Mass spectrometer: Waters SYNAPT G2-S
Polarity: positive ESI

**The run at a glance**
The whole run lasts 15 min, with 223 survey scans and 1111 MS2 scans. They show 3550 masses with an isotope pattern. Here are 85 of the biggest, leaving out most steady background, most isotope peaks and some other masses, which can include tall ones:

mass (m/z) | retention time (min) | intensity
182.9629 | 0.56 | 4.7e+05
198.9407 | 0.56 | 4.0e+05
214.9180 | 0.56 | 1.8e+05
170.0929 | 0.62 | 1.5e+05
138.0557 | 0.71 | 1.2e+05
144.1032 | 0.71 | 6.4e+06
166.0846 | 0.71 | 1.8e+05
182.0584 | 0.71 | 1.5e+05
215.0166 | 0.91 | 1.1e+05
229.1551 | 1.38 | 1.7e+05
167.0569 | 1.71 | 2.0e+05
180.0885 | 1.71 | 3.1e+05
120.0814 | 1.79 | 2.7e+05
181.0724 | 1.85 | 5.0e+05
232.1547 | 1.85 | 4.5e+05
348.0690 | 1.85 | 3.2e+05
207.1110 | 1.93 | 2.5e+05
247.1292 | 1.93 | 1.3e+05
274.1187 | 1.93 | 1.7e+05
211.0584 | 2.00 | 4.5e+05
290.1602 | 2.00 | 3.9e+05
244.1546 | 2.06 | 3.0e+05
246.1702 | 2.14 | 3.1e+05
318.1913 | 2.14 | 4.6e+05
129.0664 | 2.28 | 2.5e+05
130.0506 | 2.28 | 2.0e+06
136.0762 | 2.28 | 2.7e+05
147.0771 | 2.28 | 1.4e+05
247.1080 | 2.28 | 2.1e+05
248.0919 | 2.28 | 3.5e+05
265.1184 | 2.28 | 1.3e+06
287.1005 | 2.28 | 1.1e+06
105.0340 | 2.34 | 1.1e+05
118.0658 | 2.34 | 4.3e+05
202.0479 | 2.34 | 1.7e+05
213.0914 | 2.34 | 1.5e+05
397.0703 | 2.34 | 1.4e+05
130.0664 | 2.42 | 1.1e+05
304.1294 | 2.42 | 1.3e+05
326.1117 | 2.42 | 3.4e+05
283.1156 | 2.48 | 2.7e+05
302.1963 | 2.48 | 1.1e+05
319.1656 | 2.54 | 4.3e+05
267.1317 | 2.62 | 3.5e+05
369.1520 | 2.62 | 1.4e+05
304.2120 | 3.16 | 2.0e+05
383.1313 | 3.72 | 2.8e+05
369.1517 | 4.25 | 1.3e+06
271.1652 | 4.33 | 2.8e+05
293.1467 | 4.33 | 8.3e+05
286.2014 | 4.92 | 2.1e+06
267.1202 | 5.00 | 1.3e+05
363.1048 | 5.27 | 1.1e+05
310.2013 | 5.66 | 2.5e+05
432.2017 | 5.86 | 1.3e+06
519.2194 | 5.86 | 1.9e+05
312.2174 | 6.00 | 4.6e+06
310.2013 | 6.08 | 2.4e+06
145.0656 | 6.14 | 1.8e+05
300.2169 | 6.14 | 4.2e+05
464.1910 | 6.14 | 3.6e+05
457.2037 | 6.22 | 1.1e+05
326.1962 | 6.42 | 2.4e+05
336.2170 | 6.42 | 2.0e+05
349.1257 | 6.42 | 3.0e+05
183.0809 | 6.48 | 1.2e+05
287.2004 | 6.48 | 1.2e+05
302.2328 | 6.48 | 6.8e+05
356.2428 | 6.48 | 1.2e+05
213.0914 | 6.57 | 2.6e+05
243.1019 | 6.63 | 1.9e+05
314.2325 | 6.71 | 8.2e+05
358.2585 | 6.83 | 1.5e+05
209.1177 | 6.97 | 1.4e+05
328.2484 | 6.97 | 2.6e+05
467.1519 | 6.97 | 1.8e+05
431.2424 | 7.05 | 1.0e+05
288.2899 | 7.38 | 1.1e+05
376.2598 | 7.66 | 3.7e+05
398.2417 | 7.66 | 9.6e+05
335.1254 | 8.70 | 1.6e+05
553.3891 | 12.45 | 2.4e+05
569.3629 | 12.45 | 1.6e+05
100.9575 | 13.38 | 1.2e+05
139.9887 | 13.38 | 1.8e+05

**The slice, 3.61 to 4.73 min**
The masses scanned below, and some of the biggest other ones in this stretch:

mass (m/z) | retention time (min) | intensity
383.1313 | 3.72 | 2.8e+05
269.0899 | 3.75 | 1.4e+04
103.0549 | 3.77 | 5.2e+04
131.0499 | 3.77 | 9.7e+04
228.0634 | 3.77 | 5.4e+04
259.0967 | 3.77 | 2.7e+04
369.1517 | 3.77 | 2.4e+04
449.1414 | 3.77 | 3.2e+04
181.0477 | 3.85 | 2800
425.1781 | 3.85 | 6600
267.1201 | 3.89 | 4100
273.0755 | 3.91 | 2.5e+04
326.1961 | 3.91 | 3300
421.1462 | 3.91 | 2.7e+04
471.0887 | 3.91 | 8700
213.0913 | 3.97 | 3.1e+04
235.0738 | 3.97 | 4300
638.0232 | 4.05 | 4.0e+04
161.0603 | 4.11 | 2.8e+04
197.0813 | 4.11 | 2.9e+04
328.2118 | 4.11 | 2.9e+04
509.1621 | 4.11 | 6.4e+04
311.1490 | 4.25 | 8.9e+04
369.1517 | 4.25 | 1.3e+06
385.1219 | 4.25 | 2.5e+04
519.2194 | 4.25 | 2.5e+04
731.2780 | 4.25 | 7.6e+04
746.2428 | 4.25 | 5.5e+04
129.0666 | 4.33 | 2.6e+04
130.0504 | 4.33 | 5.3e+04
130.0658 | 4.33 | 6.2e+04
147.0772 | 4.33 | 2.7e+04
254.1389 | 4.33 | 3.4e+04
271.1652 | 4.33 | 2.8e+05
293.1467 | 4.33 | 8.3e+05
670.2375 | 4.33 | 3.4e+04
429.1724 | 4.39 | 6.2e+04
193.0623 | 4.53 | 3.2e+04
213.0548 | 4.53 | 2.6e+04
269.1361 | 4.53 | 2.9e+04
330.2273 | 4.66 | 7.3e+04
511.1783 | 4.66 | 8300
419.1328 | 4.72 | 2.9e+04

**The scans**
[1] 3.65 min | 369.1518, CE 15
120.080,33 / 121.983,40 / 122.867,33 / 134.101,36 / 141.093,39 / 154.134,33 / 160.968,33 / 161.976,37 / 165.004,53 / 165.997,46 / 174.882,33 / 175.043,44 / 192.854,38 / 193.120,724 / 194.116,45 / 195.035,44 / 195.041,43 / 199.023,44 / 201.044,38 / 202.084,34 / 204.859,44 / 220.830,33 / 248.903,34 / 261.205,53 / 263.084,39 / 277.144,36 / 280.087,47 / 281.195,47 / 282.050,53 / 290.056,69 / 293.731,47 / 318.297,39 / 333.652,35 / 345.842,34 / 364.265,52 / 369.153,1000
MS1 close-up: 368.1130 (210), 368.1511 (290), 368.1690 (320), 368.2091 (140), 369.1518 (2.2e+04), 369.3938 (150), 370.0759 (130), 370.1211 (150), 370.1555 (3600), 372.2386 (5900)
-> Best ion formula, uncertain: C16H26NaO8+.
Peak assignments:
  165.004 C4H5O7+
  193.120 C10H18NaO2+ (C6H8O6 lost)
  369.153 C16H26NaO8+ precursor

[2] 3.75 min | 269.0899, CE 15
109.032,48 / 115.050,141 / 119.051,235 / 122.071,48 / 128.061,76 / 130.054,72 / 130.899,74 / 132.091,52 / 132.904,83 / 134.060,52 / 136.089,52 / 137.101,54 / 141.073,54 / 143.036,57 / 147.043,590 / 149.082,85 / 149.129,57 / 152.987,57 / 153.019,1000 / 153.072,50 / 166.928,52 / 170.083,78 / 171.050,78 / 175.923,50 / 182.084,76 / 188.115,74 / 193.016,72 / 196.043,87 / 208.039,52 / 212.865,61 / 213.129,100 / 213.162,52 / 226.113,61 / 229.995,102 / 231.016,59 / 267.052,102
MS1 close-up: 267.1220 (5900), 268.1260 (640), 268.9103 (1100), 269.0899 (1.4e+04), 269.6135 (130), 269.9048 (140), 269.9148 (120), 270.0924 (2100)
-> Best ion formula, uncertain: C13H14N2NaO3+. Another ion of the same compound would help confirm this.
Peak assignments:
  115.050 C4H7N2O2+ (C9H7NaO lost)
  119.051 C8H7O+ (C5H7N2NaO2 lost)
  134.060 C8H8NO+ (C5H6NNaO2 lost)
  147.043 C9H7O2+ (C4H7N2NaO lost)
  170.083 C8H12NO3+ (C5H2NNa lost)

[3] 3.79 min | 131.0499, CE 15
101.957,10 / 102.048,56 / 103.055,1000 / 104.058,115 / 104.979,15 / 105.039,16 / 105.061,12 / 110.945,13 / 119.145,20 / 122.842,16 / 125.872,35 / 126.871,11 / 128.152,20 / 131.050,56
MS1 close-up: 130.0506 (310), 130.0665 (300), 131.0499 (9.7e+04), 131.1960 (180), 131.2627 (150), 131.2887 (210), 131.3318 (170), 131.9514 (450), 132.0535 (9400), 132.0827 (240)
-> Ion formula C9H7O+; adduct and structure open. This scan alone may not settle the call.
Peak assignments:
  103.055 C8H7+ (CO lost)
  131.050 C9H7O+ precursor

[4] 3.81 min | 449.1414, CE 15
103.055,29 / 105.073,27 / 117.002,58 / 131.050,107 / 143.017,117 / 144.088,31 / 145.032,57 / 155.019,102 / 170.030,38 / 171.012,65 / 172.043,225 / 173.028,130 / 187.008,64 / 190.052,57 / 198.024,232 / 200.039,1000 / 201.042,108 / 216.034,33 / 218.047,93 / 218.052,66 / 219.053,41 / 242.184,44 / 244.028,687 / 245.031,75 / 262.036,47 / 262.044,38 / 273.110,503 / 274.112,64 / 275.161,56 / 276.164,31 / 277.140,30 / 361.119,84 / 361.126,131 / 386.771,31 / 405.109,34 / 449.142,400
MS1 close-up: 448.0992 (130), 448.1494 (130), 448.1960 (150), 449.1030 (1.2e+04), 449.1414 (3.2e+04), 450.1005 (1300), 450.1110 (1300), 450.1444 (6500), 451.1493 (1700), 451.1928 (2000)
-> Best ion formula, uncertain: C20H26NaO10+. This scan alone may not settle the call.

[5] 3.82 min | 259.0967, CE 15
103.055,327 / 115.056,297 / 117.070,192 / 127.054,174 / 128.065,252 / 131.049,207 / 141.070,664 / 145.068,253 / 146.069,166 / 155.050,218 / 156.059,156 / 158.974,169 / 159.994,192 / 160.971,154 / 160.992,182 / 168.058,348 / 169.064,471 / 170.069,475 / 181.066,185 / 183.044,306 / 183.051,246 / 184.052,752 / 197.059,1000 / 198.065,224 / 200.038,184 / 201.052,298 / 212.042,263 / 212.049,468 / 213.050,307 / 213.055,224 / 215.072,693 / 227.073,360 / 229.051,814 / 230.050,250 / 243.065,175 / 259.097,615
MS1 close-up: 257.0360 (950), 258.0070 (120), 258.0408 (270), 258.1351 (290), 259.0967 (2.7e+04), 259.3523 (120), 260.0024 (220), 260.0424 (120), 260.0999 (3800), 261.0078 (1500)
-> Ion C15H15O4+, likely [M+H]+ of C15H14O4; structure open.
Peak assignments:
  103.055 C8H7+ (C7H8O4 lost)
  115.056 C9H7+ (C6H8O4 lost)
  117.070 C9H9+ (C6H6O4 lost)
  127.054 C10H7+ (C5H8O4 lost)
  131.049 C9H7O+ (C6H8O3 lost)
  141.070 C11H9+ (C4H6O4 lost)
  155.050 C11H7O+ (C4H8O3 lost)
  169.064 C12H9O+ (C3H6O3 lost)
  181.066 C13H9O+ (C2H6O3 lost)
  183.044 C12H7O2+ (C3H8O2 lost)
  197.059 C13H9O2+ (C2H6O2 lost)
  215.072 C13H11O3+ (C2H4O lost)
  229.051 C13H9O4+ (C2H6 lost)
  243.065 C14H11O4+ (CH4 lost)
  259.097 C15H15O4+ precursor

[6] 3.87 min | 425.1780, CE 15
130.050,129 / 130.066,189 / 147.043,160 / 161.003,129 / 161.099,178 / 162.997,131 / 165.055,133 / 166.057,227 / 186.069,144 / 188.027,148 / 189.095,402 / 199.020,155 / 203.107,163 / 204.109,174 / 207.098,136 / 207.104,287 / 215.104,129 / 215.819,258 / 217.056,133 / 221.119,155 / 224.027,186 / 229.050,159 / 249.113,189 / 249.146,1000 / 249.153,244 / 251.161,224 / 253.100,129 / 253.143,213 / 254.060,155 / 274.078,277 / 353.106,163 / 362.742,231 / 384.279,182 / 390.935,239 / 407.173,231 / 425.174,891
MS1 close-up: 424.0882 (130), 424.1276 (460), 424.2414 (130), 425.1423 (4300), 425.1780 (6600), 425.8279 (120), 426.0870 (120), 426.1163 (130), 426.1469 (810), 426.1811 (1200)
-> Mass differences fit C6H8O6 to 249.146. Low-mass fragments fit 130.066 C9H8N+. Commonly read as 130.066 (indole methylene), though other structures fit.

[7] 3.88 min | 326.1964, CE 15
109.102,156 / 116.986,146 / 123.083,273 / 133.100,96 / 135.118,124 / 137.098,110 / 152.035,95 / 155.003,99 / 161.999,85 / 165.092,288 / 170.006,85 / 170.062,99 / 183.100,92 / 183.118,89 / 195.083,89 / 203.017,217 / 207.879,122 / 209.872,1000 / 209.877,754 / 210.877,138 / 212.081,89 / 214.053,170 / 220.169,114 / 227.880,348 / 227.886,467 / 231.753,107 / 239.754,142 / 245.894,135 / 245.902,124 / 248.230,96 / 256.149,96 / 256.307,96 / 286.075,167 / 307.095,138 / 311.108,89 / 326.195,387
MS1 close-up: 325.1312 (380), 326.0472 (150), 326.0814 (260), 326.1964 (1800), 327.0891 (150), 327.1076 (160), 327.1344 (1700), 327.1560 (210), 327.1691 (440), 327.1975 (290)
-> Low-mass fragments fit 135.118 C10H15+, 109.102 C8H13+. The spectrum may be mixed.

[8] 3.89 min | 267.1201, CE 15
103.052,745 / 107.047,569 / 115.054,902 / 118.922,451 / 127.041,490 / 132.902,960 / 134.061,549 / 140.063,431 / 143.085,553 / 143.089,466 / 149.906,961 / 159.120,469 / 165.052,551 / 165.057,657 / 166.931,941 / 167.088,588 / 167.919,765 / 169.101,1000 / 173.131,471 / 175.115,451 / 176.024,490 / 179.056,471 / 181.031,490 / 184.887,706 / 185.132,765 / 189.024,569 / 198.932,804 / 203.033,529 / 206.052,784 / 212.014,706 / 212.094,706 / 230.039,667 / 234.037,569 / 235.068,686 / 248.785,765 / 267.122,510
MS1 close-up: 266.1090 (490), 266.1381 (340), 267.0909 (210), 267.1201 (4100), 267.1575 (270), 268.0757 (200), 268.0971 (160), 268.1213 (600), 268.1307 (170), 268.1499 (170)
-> Best ion formula, uncertain: C14H19O5+. This scan alone may not settle the call. Some main peaks are unassigned, so the spectrum may be mixed.

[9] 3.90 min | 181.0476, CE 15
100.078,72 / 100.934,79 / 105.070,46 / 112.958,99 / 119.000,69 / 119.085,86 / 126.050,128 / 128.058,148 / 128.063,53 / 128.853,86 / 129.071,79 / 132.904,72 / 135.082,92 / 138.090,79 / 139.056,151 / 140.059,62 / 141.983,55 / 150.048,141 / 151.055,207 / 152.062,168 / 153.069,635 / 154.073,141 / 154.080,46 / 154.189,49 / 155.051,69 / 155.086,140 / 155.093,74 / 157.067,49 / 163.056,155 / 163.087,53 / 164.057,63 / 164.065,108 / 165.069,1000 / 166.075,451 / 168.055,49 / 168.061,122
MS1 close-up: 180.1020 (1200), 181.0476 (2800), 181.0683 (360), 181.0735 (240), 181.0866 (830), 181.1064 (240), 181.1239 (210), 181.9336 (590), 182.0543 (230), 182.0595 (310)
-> Unassigned. The spectrum may be mixed.

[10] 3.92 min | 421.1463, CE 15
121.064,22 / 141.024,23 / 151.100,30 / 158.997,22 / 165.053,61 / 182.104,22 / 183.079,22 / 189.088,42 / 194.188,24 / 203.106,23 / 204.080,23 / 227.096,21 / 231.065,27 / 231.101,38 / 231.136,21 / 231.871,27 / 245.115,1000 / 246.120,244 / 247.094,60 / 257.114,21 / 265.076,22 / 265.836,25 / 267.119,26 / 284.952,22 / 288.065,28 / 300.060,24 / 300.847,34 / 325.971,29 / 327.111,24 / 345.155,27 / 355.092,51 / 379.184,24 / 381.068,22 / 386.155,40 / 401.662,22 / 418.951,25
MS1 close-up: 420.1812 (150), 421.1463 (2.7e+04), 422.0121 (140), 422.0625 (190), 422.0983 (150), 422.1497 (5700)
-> Ion C19H26NaO9+, likely [M+Na]+ of C19H26O9; structure open. This scan alone may not settle the call.
Peak assignments:
  165.053 C7H10NaO3+
  189.088 C10H14NaO2+
  245.115 C13H18NaO3+ (C6H8O6 lost)
  247.094 C12H16NaO4+ (C7H10O5 lost)

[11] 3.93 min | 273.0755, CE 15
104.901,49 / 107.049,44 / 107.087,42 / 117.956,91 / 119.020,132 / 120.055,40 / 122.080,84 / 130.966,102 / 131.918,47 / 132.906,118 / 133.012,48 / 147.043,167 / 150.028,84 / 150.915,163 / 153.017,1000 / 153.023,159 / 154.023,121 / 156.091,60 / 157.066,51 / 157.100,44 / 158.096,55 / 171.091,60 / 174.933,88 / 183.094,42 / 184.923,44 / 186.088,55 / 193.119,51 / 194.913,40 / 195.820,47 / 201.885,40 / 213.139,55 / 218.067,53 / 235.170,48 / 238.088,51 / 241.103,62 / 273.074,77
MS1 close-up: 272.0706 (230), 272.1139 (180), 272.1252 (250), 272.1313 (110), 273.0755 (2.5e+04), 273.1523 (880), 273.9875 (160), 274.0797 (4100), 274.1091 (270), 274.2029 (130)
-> Tentatively naringenin, O=C1CC(c2ccc(O)cc2)Oc2cc(O)cc(O)c21 or a related isomer (C15H12O5, [M+H]+).
Peak assignments:
  107.049 C7H7O+ (C8H6O4 lost)
  133.012 C4H5O5+ (C11H8 lost)
  147.043 C9H7O2+ (C6H6O3 lost)
  153.017 C7H5O4+ (C8H8O lost)
  157.066 C11H9O+ (C4H4O4 lost)
  273.074 C15H13O5+ precursor

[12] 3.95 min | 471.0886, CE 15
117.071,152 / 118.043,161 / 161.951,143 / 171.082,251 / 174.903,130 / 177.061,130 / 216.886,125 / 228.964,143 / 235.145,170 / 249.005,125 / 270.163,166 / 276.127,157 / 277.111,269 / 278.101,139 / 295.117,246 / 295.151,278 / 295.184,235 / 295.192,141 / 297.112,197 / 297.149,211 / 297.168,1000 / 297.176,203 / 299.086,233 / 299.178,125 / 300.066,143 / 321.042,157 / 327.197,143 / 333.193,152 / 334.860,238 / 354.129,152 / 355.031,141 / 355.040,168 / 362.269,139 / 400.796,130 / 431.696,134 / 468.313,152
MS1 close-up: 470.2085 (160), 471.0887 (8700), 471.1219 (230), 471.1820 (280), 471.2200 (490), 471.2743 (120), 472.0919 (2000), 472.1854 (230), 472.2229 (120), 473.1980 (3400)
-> Best ion formula, uncertain: C21H20NaO11+. This scan alone may not settle the call. Some main peaks are unassigned, so the spectrum may be mixed.

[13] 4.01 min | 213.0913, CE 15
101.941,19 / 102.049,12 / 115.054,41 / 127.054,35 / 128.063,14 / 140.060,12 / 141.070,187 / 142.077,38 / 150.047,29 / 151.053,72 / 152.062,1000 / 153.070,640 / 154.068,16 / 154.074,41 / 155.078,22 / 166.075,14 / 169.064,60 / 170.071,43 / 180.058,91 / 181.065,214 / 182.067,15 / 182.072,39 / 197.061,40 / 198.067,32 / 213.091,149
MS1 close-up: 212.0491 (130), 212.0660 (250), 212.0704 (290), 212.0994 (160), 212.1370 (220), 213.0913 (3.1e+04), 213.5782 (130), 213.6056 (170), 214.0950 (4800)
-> Ion formula C14H13O2+; adduct and structure open.
Peak assignments:
  115.054 C9H7+ (C5H6O2 lost)
  141.070 C11H9+ (C3H4O2 lost)
  151.053 C12H7+ (C2H6O2 lost)
  153.070 C12H9+ (C2H4O2 lost)
  169.064 C12H9O+ (C2H4O lost)
  181.065 C13H9O+ (CH4O lost)
  197.061 C13H9O2+ (CH4 lost)
  213.091 C14H13O2+ precursor

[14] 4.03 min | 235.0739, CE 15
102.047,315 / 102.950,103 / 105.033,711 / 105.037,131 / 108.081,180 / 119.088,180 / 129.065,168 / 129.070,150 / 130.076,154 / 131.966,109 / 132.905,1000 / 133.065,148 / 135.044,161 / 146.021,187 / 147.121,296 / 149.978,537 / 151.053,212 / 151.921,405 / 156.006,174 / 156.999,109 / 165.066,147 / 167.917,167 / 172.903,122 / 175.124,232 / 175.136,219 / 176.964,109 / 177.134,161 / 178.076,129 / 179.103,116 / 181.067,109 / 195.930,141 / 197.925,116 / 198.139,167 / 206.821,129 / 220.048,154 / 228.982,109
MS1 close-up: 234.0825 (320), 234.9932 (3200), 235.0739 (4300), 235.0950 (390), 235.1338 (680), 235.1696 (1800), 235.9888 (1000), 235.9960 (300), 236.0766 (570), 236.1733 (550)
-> Ion formula C14H12NaO2+; adduct and structure open. Another ion of the same compound would help confirm this. Some main peaks are unassigned, so the spectrum may be mixed. The spectrum may be mixed.

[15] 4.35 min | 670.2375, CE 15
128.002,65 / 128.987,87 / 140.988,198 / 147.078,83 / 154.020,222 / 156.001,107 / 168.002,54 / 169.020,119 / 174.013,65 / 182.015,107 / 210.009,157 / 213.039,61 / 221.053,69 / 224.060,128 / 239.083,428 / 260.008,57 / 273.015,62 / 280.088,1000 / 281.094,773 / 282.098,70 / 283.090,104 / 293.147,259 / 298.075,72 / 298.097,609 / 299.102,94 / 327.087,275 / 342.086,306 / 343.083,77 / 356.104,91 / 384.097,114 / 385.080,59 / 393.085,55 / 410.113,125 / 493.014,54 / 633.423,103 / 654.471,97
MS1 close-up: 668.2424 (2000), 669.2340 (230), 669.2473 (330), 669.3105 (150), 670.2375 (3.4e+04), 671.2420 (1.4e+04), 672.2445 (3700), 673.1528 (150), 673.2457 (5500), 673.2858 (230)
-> Ranked ion formulas (unconfirmed): C27H46NO14P2+ 0.15.

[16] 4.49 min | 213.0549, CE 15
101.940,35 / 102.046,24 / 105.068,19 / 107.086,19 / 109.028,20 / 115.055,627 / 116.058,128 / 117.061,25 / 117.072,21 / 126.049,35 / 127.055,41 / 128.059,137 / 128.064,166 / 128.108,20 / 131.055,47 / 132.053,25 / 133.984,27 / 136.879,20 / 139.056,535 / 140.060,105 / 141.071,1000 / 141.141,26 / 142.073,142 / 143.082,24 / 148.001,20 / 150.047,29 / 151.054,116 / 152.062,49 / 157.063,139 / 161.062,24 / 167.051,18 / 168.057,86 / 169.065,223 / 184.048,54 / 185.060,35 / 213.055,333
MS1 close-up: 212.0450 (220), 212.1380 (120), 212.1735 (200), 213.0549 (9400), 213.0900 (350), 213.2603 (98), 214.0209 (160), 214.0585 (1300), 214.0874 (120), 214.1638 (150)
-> [M+H]+ of C13H8O3, probably urolithin B, O=c1oc2cc(O)ccc2c2ccccc12. Class: Coumarins and derivatives.
Possible structures for C13H8O3 [M+H]+ (probability):
  urolithin B, O=c1oc2cc(O)ccc2c2ccccc12 0.81
  4-hydroxybenzo[c]chromen-6-one, O=c1oc2c(O)cccc2c2ccccc12 0.04
  something else 0.15
Peak assignments:
  115.055 C9H7+ (C4H2O3 lost)
  127.055 C10H7+ (C3H2O3 lost)
  141.071 C11H9+ (C2O3 lost)
  151.054 C12H7+ (CH2O3 lost)
  169.065 C12H9O+ (CO2 lost)
  213.055 C13H9O3+ precursor

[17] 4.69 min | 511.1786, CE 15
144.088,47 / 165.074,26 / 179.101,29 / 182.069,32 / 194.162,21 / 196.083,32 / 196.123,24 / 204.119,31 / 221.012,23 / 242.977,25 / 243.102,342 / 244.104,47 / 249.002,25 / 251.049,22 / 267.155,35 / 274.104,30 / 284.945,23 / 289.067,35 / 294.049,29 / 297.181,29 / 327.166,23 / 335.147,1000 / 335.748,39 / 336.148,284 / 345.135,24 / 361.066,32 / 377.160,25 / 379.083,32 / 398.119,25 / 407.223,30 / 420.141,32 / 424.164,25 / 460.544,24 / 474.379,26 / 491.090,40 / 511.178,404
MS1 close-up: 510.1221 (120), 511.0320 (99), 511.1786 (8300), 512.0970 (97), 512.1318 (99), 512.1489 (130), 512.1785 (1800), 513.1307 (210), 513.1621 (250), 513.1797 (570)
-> Best ion formula, uncertain: C22H32NaO12+.
Peak assignments:
  243.102 C15H15O3+
  335.147 C16H24NaO6+ (C6H8O6 lost)
  511.178 C22H32NaO12+ precursor

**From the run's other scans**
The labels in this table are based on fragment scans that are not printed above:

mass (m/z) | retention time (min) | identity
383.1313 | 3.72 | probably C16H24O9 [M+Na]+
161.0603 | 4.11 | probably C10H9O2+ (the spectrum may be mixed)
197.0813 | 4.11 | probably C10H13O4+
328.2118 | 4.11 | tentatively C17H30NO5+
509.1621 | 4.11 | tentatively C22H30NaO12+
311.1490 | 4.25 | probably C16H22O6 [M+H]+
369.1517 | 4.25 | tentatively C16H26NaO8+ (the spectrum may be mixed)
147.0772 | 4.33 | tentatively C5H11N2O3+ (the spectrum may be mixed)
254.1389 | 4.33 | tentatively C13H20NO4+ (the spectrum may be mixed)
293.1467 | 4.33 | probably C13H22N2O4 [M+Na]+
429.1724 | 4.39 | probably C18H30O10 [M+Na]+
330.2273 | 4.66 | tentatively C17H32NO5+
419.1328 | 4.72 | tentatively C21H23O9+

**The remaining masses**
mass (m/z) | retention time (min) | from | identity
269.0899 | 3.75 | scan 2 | tentatively C13H14N2NaO3+
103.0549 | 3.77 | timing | probably an in-source fragment of the molecule that gives 259.0967 (C15H14O4)
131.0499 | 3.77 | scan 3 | probably C9H7O+
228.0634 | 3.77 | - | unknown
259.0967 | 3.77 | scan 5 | probably C15H14O4 [M+H]+
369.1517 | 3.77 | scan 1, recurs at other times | tentatively C16H26NaO8+ (perhaps background, or a peak's tail)
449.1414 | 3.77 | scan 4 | tentatively C20H26NaO10+
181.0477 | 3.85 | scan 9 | unknown
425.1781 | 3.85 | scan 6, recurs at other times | unknown (perhaps background, or a peak's tail)
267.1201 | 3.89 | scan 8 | tentatively C14H19O5+ (the spectrum may be mixed)
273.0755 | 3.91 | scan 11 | tentatively naringenin or an isomer, C15H12O5 [M+H]+
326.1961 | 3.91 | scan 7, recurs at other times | unknown (perhaps background, or a peak's tail)
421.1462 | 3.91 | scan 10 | probably C19H26O9 [M+Na]+
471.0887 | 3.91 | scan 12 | tentatively C21H20NaO11+ (the spectrum may be mixed)
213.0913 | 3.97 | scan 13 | C14H13O2+
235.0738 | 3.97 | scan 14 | probably C14H12NaO2+ (the spectrum may be mixed)
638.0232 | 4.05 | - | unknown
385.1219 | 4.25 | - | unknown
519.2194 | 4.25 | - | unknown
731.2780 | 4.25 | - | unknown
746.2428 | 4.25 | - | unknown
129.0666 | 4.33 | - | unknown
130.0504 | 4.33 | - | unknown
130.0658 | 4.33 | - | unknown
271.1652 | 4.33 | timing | probably [M+H]+ of the molecule that gives 293.1467 (C13H22N2O4)
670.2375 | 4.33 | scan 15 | unknown
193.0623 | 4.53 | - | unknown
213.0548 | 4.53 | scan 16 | likely urolithin B, C13H8O3 [M+H]+
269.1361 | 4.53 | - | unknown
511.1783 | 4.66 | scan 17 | tentatively C22H32NaO12+

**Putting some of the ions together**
- At 3.77 min, 2 masses probably come from one molecule, C15H14O4: 259.0967 [M+H]+ and 103.0549 fragment.
- At 4.33 min, 2 masses probably come from one molecule, C13H22N2O4: 293.1467 [M+Na]+ and 271.1652 [M+H]+.